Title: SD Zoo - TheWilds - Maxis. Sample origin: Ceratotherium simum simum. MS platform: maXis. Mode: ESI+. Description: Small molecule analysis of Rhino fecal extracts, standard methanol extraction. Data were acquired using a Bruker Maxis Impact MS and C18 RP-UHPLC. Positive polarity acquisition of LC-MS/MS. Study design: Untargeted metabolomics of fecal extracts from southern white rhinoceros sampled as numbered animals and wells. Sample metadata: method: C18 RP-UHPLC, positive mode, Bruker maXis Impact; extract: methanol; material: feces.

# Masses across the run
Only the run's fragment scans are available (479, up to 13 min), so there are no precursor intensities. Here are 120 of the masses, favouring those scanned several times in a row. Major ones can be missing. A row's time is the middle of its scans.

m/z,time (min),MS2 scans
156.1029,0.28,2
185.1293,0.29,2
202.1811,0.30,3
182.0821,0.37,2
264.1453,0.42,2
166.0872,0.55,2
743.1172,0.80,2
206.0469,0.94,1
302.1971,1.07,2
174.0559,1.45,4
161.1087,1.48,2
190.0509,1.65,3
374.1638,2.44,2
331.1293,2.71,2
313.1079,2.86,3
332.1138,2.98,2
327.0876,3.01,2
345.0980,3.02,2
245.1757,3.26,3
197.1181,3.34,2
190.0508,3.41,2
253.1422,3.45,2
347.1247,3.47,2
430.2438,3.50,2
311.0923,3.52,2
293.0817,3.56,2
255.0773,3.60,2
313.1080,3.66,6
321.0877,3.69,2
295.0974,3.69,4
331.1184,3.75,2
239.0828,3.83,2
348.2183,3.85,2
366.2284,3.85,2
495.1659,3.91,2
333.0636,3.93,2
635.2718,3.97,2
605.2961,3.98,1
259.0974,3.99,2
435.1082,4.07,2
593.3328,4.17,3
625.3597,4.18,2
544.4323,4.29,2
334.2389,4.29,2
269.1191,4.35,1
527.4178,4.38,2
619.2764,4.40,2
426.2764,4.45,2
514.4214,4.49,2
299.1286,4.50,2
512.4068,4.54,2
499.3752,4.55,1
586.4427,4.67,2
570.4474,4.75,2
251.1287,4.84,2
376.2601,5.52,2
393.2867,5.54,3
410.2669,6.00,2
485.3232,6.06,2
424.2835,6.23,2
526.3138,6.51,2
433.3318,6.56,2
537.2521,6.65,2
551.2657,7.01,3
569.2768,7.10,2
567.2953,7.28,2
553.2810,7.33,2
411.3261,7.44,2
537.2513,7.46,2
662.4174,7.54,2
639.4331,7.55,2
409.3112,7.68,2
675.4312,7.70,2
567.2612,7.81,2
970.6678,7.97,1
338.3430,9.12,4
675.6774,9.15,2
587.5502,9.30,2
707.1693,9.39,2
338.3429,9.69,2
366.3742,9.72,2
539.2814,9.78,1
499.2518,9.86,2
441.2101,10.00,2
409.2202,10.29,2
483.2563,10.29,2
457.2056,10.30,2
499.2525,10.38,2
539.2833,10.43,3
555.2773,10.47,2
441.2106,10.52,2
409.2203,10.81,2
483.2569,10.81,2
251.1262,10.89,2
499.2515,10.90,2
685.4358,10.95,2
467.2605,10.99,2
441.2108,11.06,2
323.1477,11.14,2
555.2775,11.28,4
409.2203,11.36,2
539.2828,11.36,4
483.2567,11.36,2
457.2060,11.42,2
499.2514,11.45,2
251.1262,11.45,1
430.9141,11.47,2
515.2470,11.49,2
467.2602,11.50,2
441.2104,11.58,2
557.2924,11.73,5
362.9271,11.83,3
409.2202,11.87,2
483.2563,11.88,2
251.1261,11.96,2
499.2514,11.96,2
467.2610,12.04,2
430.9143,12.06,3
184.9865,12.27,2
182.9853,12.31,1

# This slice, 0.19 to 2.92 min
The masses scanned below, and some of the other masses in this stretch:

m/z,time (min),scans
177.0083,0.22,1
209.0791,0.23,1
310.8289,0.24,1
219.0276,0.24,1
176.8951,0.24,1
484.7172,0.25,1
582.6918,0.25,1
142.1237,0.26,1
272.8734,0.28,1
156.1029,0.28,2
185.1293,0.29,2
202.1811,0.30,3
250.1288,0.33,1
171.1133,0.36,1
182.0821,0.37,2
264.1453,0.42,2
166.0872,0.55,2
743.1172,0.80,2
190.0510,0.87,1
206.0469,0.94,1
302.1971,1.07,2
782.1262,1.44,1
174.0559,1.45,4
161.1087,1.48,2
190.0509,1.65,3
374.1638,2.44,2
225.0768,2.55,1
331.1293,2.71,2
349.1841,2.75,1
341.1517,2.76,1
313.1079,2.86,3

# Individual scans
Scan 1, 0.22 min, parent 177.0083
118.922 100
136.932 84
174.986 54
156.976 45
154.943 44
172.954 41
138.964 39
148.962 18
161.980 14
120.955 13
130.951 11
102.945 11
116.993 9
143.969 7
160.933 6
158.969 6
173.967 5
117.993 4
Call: Reads as inorganic or metal-containing ion. Estimated probability 0.80.

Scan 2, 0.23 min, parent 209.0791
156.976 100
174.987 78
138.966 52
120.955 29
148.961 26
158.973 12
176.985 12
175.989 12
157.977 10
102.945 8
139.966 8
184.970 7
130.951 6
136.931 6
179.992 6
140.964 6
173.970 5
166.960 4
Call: Reads as inorganic or metal-containing ion. Estimated probability 0.80.

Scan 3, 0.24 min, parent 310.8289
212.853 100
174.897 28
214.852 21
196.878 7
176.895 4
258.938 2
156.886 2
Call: Reads as inorganic or metal-containing ion. Estimated probability 0.80.

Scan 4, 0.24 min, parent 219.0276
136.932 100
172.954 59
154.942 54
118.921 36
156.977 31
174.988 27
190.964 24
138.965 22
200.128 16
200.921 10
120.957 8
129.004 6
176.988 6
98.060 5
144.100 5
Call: Reads as inorganic or metal-containing ion. Estimated probability 0.80.

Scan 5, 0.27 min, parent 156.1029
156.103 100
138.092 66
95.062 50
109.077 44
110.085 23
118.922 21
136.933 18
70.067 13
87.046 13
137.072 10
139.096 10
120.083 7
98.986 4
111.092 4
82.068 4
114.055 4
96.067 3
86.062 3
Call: C8H14NO2+; most likely C8H13NO2 as [M+H]+. No structure assigned.

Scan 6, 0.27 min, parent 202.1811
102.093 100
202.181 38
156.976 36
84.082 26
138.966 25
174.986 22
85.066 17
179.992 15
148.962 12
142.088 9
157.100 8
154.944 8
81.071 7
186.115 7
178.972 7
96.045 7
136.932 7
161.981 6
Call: Tentatively 4-Hydroxy-1-(2-hydroxyethyl)-2,2,6,6-tetramethylpiperidine, CC1(C)CC(O)CC(C)(C)N1CCO (C11H23NO2, [M+H]+). Estimated probability 0.50.
Fragment ions: m/z 81.071 C6H9+ | m/z 84.082 C5H10N+ | m/z 85.066 C5H9O+ | m/z 102.093 C5H12NO+ | m/z 202.181 C11H24NO2+ precursor
Ranked candidates for C11H23NO2 [M+H]+: 4-Hydroxy-1-(2-hydroxyethyl)-2,2,6,6-tetramethylpiperidine, CC1(C)CC(O)CC(C)(C)N1CCO, p=0.50 | 1-(2-hydroxyethyl)-2,2,5,5-tetramethylpiperidin-4-ol, CC1(C)CN(CCO)C(C)(C)CC1O, p=0.03 | not listed, p=0.47

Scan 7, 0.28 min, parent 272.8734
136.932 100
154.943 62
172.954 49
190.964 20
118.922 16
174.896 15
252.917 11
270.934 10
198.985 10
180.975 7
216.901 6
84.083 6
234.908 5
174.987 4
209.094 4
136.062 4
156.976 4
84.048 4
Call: Reads as inorganic or metal-containing ion. Estimated probability 0.80.

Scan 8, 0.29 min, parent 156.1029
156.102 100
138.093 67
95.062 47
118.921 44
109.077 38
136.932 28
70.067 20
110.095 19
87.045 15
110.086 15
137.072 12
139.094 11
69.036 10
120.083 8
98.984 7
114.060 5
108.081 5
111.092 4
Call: C8H14NO2+; most likely C8H13NO2 as [M+H]+. No structure assigned.

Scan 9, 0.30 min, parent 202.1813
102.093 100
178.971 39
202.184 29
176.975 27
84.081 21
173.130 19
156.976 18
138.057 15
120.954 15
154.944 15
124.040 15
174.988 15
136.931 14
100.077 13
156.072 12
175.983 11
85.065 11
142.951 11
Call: C11H24NO2+; most likely C11H23NO2 as [M+H]+. No structure assigned. Much of the strong signal is not assigned to this ion.

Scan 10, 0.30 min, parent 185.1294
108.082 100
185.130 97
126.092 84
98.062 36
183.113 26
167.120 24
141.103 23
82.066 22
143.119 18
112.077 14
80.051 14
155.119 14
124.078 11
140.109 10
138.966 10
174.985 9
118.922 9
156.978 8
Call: The ion is C9H17N2O2+. Estimated probability 0.99.
Fragment ions: m/z 80.051 C5H6N+ | m/z 82.066 C5H8N+ | m/z 98.062 C5H8NO+ | m/z 108.082 C7H10N+ | m/z 112.077 C6H10NO+ | m/z 126.092 C7H12NO+ | m/z 140.109 C8H14NO+ | m/z 141.103 C7H13N2O+ | m/z 143.119 C7H15N2O+ | m/z 155.119 C8H15N2O+ | m/z 167.120 C9H15N2O+ | m/z 185.130 C9H17N2O2+ precursor

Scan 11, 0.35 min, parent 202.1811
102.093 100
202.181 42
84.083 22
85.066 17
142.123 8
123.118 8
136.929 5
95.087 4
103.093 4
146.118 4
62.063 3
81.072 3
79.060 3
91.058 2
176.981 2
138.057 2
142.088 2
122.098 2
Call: Formula C11H23NO2, ion [M+H]+. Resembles 4-Hydroxy-1-(2-hydroxyethyl)-2,2,6,6-tetramethylpiperidine (CC1(C)CC(O)CC(C)(C)N1CCO) but not peak for peak; possibly an isomer.
Fragment ions: m/z 84.083 C5H10N+ | m/z 85.066 C5H9O+ | m/z 102.093 C5H12NO+ | m/z 123.118 C9H15+ | m/z 146.118 C7H16NO2+ | m/z 202.181 C11H24NO2+ precursor

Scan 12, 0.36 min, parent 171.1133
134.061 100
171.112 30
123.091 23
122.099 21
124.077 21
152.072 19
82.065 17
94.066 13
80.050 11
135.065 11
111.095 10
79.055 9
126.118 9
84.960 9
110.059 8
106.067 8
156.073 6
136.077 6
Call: Ion formula probably C8H15N2O2+. Much of the strong signal is not assigned to this ion.

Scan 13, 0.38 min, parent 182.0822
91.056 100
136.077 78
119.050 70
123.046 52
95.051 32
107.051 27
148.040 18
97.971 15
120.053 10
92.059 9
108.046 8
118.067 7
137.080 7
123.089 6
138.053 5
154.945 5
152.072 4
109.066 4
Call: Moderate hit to Tyrosine, NC(Cc1ccc(O)cc1)C(=O)O; C9H11NO3 as [M+H]+. The formula is firmer than the structure. Ambiguous: 3-Hydroxyphenylalanine (NC(Cc1cccc(O)c1)C(=O)O) fits too. Belongs to Organic acids and derivatives > Carboxylic acids and derivatives.
Fragment ions: m/z 91.056 C7H7+ | m/z 107.051 C7H7O+ | m/z 119.050 C8H7O+ | m/z 136.077 C8H10NO+

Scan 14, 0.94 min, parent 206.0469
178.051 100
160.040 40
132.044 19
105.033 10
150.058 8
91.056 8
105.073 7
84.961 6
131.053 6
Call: Tentatively xanthurenic acid, O=C(O)c1cc(O)c2cccc(O)c2n1 (C10H7NO4, [M+H]+). Estimated probability 0.66. Class: Quinolines and derivatives.
Fragment ions: m/z 91.056 C7H7+ | m/z 105.033 C7H5O+ | m/z 132.044 C8H6NO+ | m/z 160.040 C9H6NO2+ | m/z 178.051 C9H8NO3+
Ranked candidates for C10H7NO4 [M+H]+: xanthurenic acid, O=C(O)c1cc(O)c2cccc(O)c2n1, p=0.66 | 6-hydroxykynurenic acid, O=C(O)c1cc(=O)c2cc(O)ccc2[nH]1, p=0.04 | not listed, p=0.30

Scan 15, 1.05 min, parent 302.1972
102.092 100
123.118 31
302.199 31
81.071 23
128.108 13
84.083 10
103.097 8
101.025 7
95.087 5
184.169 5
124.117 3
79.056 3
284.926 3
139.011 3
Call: Tentatively CC1(C)CC(OC(=O)CCC(=O)O)CC(C)(C)N1CCO (C15H27NO5, [M+H]+). Estimated probability 0.65.
Fragment ions: m/z 81.071 C6H9+ | m/z 95.087 C7H11+ | m/z 101.025 C4H5O3+ | m/z 102.092 C5H12NO+ | m/z 123.118 C9H15+ | m/z 128.108 C7H14NO+ | m/z 302.199 C15H28NO5+ precursor
Ranked candidates for C15H27NO5 [M+H]+: CC1(C)CC(OC(=O)CCC(=O)O)CC(C)(C)N1CCO, p=0.65 | CC1(C)CC(O)CC(C)(C)N1CCOC(=O)CCC(=O)O, p=0.05 | CCON1C(C)(C)CC(OC(=O)CCC(=O)O)CC1(C)C, p=0.04 | CC(O)N1C(C)(C)CC(OC(=O)CCC(=O)O)CC1(C)C, p=0.03 | not listed, p=0.23

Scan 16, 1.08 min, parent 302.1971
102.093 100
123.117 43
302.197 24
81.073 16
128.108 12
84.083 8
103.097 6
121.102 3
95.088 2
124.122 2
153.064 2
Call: Tentatively CC1(C)CC(OC(=O)CCC(=O)O)CC(C)(C)N1CCO (C15H27NO5, [M+H]+). Estimated probability 0.66.
Fragment ions: m/z 102.093 C5H12NO+ | m/z 123.117 C9H15+ | m/z 128.108 C7H14NO+ | m/z 302.197 C15H28NO5+ precursor
Ranked candidates for C15H27NO5 [M+H]+: CC1(C)CC(OC(=O)CCC(=O)O)CC(C)(C)N1CCO, p=0.66 | CC1(C)CC(O)CC(C)(C)N1CCOC(=O)CCC(=O)O, p=0.05 | CCON1C(C)(C)CC(OC(=O)CCC(=O)O)CC1(C)C, p=0.04 | CC(O)N1C(C)(C)CC(OC(=O)CCC(=O)O)CC1(C)C, p=0.03 | not listed, p=0.22

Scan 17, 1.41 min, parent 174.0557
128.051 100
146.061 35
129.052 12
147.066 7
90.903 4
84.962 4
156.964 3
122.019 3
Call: Tentatively 2-quinolinecarboxylic acid, O=C(O)c1ccc2ccccc2n1 (C10H7NO2, [M+H]+). Estimated probability 0.64.
Fragment ions: m/z 128.051 C9H6N+ | m/z 146.061 C9H8NO+
Ranked candidates for C10H7NO2 [M+H]+: 2-quinolinecarboxylic acid, O=C(O)c1ccc2ccccc2n1, p=0.64 | not listed, p=0.36

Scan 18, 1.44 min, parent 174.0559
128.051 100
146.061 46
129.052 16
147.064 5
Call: Tentatively 2-quinolinecarboxylic acid, O=C(O)c1ccc2ccccc2n1 (C10H7NO2, [M+H]+). Estimated probability 0.64.
Fragment ions: m/z 128.051 C9H6N+ | m/z 146.061 C9H8NO+
Ranked candidates for C10H7NO2 [M+H]+: 2-quinolinecarboxylic acid, O=C(O)c1ccc2ccccc2n1, p=0.64 | not listed, p=0.36

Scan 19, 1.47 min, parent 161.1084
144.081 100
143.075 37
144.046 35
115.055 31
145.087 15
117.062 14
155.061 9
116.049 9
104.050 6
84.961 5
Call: [M+H]+ of C10H12N2, probably Tryptamine, NCCc1c[nH]c2ccccc12. Estimated probability 0.78. Class: Indoles and derivatives.
Fragment ions: m/z 104.050 C7H6N+ | m/z 115.055 C9H7+ | m/z 144.081 C10H10N+
Ranked candidates for C10H12N2 [M+H]+: Tryptamine, NCCc1c[nH]c2ccccc12, p=0.78 | not listed, p=0.22

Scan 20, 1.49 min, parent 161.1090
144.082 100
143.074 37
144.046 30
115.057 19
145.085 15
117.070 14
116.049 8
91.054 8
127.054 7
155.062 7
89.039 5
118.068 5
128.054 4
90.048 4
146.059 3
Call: [M+H]+ of C10H12N2, probably Tryptamine, NCCc1c[nH]c2ccccc12. Estimated probability 0.81. Class: Indoles and derivatives.
Fragment ions: m/z 89.039 C7H5+ | m/z 91.054 C7H7+ | m/z 116.049 C8H6N+ | m/z 117.070 C9H9+ | m/z 144.082 C10H10N+
Ranked candidates for C10H12N2 [M+H]+: Tryptamine, NCCc1c[nH]c2ccccc12, p=0.81 | not listed, p=0.19

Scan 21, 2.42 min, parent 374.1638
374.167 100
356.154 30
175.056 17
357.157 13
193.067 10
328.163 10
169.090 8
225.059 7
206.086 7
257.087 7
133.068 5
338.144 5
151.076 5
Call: Ion formula probably C17H28NO6S+. This scan alone may not settle the call. Estimated probability 0.78.
Fragment ions: m/z 151.076 C9H11O2+ | m/z 193.067 C14H9O+ | m/z 206.086 C8H16NO3S+ | m/z 225.059 C11H13O3S+ | m/z 257.087 C12H17O4S+ | m/z 338.144 C17H24NO4S+ | m/z 356.154 C17H26NO5S+ | m/z 374.167 C17H28NO6S+ precursor

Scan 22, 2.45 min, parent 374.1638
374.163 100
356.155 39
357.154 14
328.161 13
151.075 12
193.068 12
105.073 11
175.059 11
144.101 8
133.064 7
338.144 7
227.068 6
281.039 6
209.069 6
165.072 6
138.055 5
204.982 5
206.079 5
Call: Ion formula probably C17H28NO6S+. Estimated probability 0.80.
Fragment ions: m/z 105.073 C5H13S+ | m/z 138.055 C7H8NO2+ | m/z 151.075 C9H11O2+ | m/z 165.072 C13H9+ | m/z 175.059 C11H11S+ | m/z 204.982 C6H5O6S+ | m/z 328.161 C16H26NO4S+ | m/z 338.144 C17H24NO4S+ | m/z 356.155 C17H26NO5S+ | m/z 374.163 C17H28NO6S+ precursor

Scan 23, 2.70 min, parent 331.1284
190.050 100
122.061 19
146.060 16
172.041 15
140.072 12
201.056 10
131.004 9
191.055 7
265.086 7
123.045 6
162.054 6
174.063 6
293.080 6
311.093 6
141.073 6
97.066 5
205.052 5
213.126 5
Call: C17H19N2O5+; most likely C17H18N2O5 as [M+H]+. No structure assigned. Estimated probability 0.75.
Fragment ions: m/z 97.066 C6H9O+ | m/z 122.061 C7H8NO+ | m/z 140.072 C7H10NO2+ | m/z 146.060 C9H8NO+ | m/z 172.041 C10H6NO2+ | m/z 190.050 C10H8NO3+ | m/z 201.056 C12H9O3+ | m/z 205.052 C11H9O4+
Ranked candidates for C17H18N2O5 [M+H]+: CCOC(=O)C1=C(N)Oc2ccccc2C1C(C#N)C(=O)OCC, p=0.52 | not listed, p=0.48

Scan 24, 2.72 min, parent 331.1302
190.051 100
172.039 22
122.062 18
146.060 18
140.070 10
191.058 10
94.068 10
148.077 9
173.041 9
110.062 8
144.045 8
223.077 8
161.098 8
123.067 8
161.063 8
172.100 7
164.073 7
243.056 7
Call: Ion formula probably C17H19N2O5+. Estimated probability 0.51.
Fragment ions: m/z 122.062 C7H8NO+ | m/z 140.070 C7H10NO2+ | m/z 144.045 C9H6NO+ | m/z 146.060 C9H8NO+ | m/z 148.077 C9H10NO+ | m/z 161.098 C11H13O+ | m/z 164.073 C9H10NO2+ | m/z 172.039 C10H6NO2+ | m/z 190.051 C10H8NO3+ | m/z 223.077 C15H11O2+

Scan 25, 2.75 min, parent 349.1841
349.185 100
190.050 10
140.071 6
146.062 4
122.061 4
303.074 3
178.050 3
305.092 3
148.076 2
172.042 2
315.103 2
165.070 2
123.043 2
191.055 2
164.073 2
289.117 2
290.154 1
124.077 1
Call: Ion formula probably C14H30NaO8+. Another ion of the same compound would help confirm this.

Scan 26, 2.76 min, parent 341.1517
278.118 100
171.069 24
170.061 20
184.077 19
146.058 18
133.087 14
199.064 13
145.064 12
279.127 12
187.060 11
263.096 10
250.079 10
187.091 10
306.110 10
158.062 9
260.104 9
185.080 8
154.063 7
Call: Ion formula probably C19H21N2O4+. Estimated probability 0.77.
Fragment ions: m/z 158.062 C10H8NO+ | m/z 170.061 C11H8NO+ | m/z 184.077 C12H10NO+ | m/z 278.118 C18H16NO2+

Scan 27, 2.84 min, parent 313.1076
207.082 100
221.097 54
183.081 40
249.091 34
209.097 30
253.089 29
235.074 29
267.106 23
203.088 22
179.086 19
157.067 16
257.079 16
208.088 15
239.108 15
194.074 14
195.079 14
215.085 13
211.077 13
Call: C18H17O5+; most likely C18H16O5 as [M+H]+. No structure assigned. Estimated probability 0.85.
Fragment ions: m/z 179.086 C14H11+ | m/z 183.081 C13H11O+ | m/z 203.088 C16H11+ | m/z 207.082 C15H11O+ | m/z 209.097 C15H13O+ | m/z 211.077 C14H11O2+ | m/z 221.097 C16H13O+ | m/z 239.108 C16H15O2+ | m/z 253.089 C16H13O3+

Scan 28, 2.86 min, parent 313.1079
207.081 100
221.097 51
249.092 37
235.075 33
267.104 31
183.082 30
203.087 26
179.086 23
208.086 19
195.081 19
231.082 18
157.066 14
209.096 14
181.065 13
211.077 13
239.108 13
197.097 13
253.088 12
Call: C18H17O5+; most likely C18H16O5 as [M+H]+. No structure assigned. Estimated probability 0.86.
Fragment ions: m/z 157.066 C11H9O+ | m/z 179.086 C14H11+ | m/z 181.065 C13H9O+ | m/z 183.082 C13H11O+ | m/z 195.081 C14H11O+ | m/z 197.097 C14H13O+ | m/z 203.087 C16H11+ | m/z 207.081 C15H11O+ | m/z 211.077 C14H11O2+ | m/z 221.097 C16H13O+ | m/z 231.082 C17H11O+ | m/z 239.108 C16H15O2+ | m/z 249.092 C17H13O2+ | m/z 253.088 C16H13O3+ | m/z 267.104 C17H15O3+

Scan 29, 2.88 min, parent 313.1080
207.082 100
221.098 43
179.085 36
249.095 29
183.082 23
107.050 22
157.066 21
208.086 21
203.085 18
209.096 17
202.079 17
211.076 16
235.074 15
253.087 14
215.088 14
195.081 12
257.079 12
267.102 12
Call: C18H17O5+; most likely C18H16O5 as [M+H]+. No structure assigned. Estimated probability 0.84.
Fragment ions: m/z 107.050 C7H7O+ | m/z 157.066 C11H9O+ | m/z 183.082 C13H11O+ | m/z 195.081 C14H11O+ | m/z 207.082 C15H11O+ | m/z 211.076 C14H11O2+ | m/z 215.088 C17H11+ | m/z 221.098 C16H13O+ | m/z 249.095 C17H13O2+ | m/z 253.087 C16H13O3+ | m/z 267.102 C17H15O3+

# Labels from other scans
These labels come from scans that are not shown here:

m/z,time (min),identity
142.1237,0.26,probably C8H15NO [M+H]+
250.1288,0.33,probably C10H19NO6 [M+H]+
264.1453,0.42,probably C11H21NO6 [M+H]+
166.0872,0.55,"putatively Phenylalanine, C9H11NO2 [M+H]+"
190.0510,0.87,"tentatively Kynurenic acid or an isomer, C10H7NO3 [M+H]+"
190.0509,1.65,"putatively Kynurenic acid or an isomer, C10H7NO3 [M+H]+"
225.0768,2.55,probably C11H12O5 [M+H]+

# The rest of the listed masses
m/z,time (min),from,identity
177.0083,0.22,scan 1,probably an inorganic or metal-containing ion
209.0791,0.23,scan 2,probably an inorganic or metal-containing ion
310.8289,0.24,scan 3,probably an inorganic or metal-containing ion
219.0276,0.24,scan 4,probably an inorganic or metal-containing ion
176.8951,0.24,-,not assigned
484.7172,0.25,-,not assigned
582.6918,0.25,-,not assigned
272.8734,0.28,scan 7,probably an inorganic or metal-containing ion
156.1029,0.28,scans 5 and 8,probably C8H13NO2 [M+H]+
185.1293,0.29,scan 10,C9H17N2O2+
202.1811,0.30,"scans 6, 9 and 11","tentatively 4-Hydroxy-1-(2-hydroxyethyl)-2,2,6,6-tetramethylpiperidine, C11H23NO2 [M+H]+, usually a lab contaminant"
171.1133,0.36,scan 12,tentatively C8H15N2O2+ (the spectrum may be mixed)
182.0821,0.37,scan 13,"tentatively Tyrosine or an isomer, C9H11NO3 [M+H]+"
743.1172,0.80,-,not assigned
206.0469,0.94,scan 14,"tentatively xanthurenic acid, C10H7NO4 [M+H]+"
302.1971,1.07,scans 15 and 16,"tentatively CC1(C)CC(OC(=O)CCC(=O)O)CC(C)(C)N1CCO, C15H27NO5 [M+H]+, usually a lab contaminant"
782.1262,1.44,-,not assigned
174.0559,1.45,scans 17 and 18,"tentatively 2-quinolinecarboxylic acid, C10H7NO2 [M+H]+"
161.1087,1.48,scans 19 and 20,"likely Tryptamine, C10H12N2 [M+H]+"
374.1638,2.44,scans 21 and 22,tentatively C17H28NO6S+
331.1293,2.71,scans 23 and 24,probably C17H18N2O5 [M+H]+
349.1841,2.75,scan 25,tentatively C14H30NaO8+
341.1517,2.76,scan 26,tentatively C19H21N2O4+
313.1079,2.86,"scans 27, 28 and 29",probably C18H16O5 [M+H]+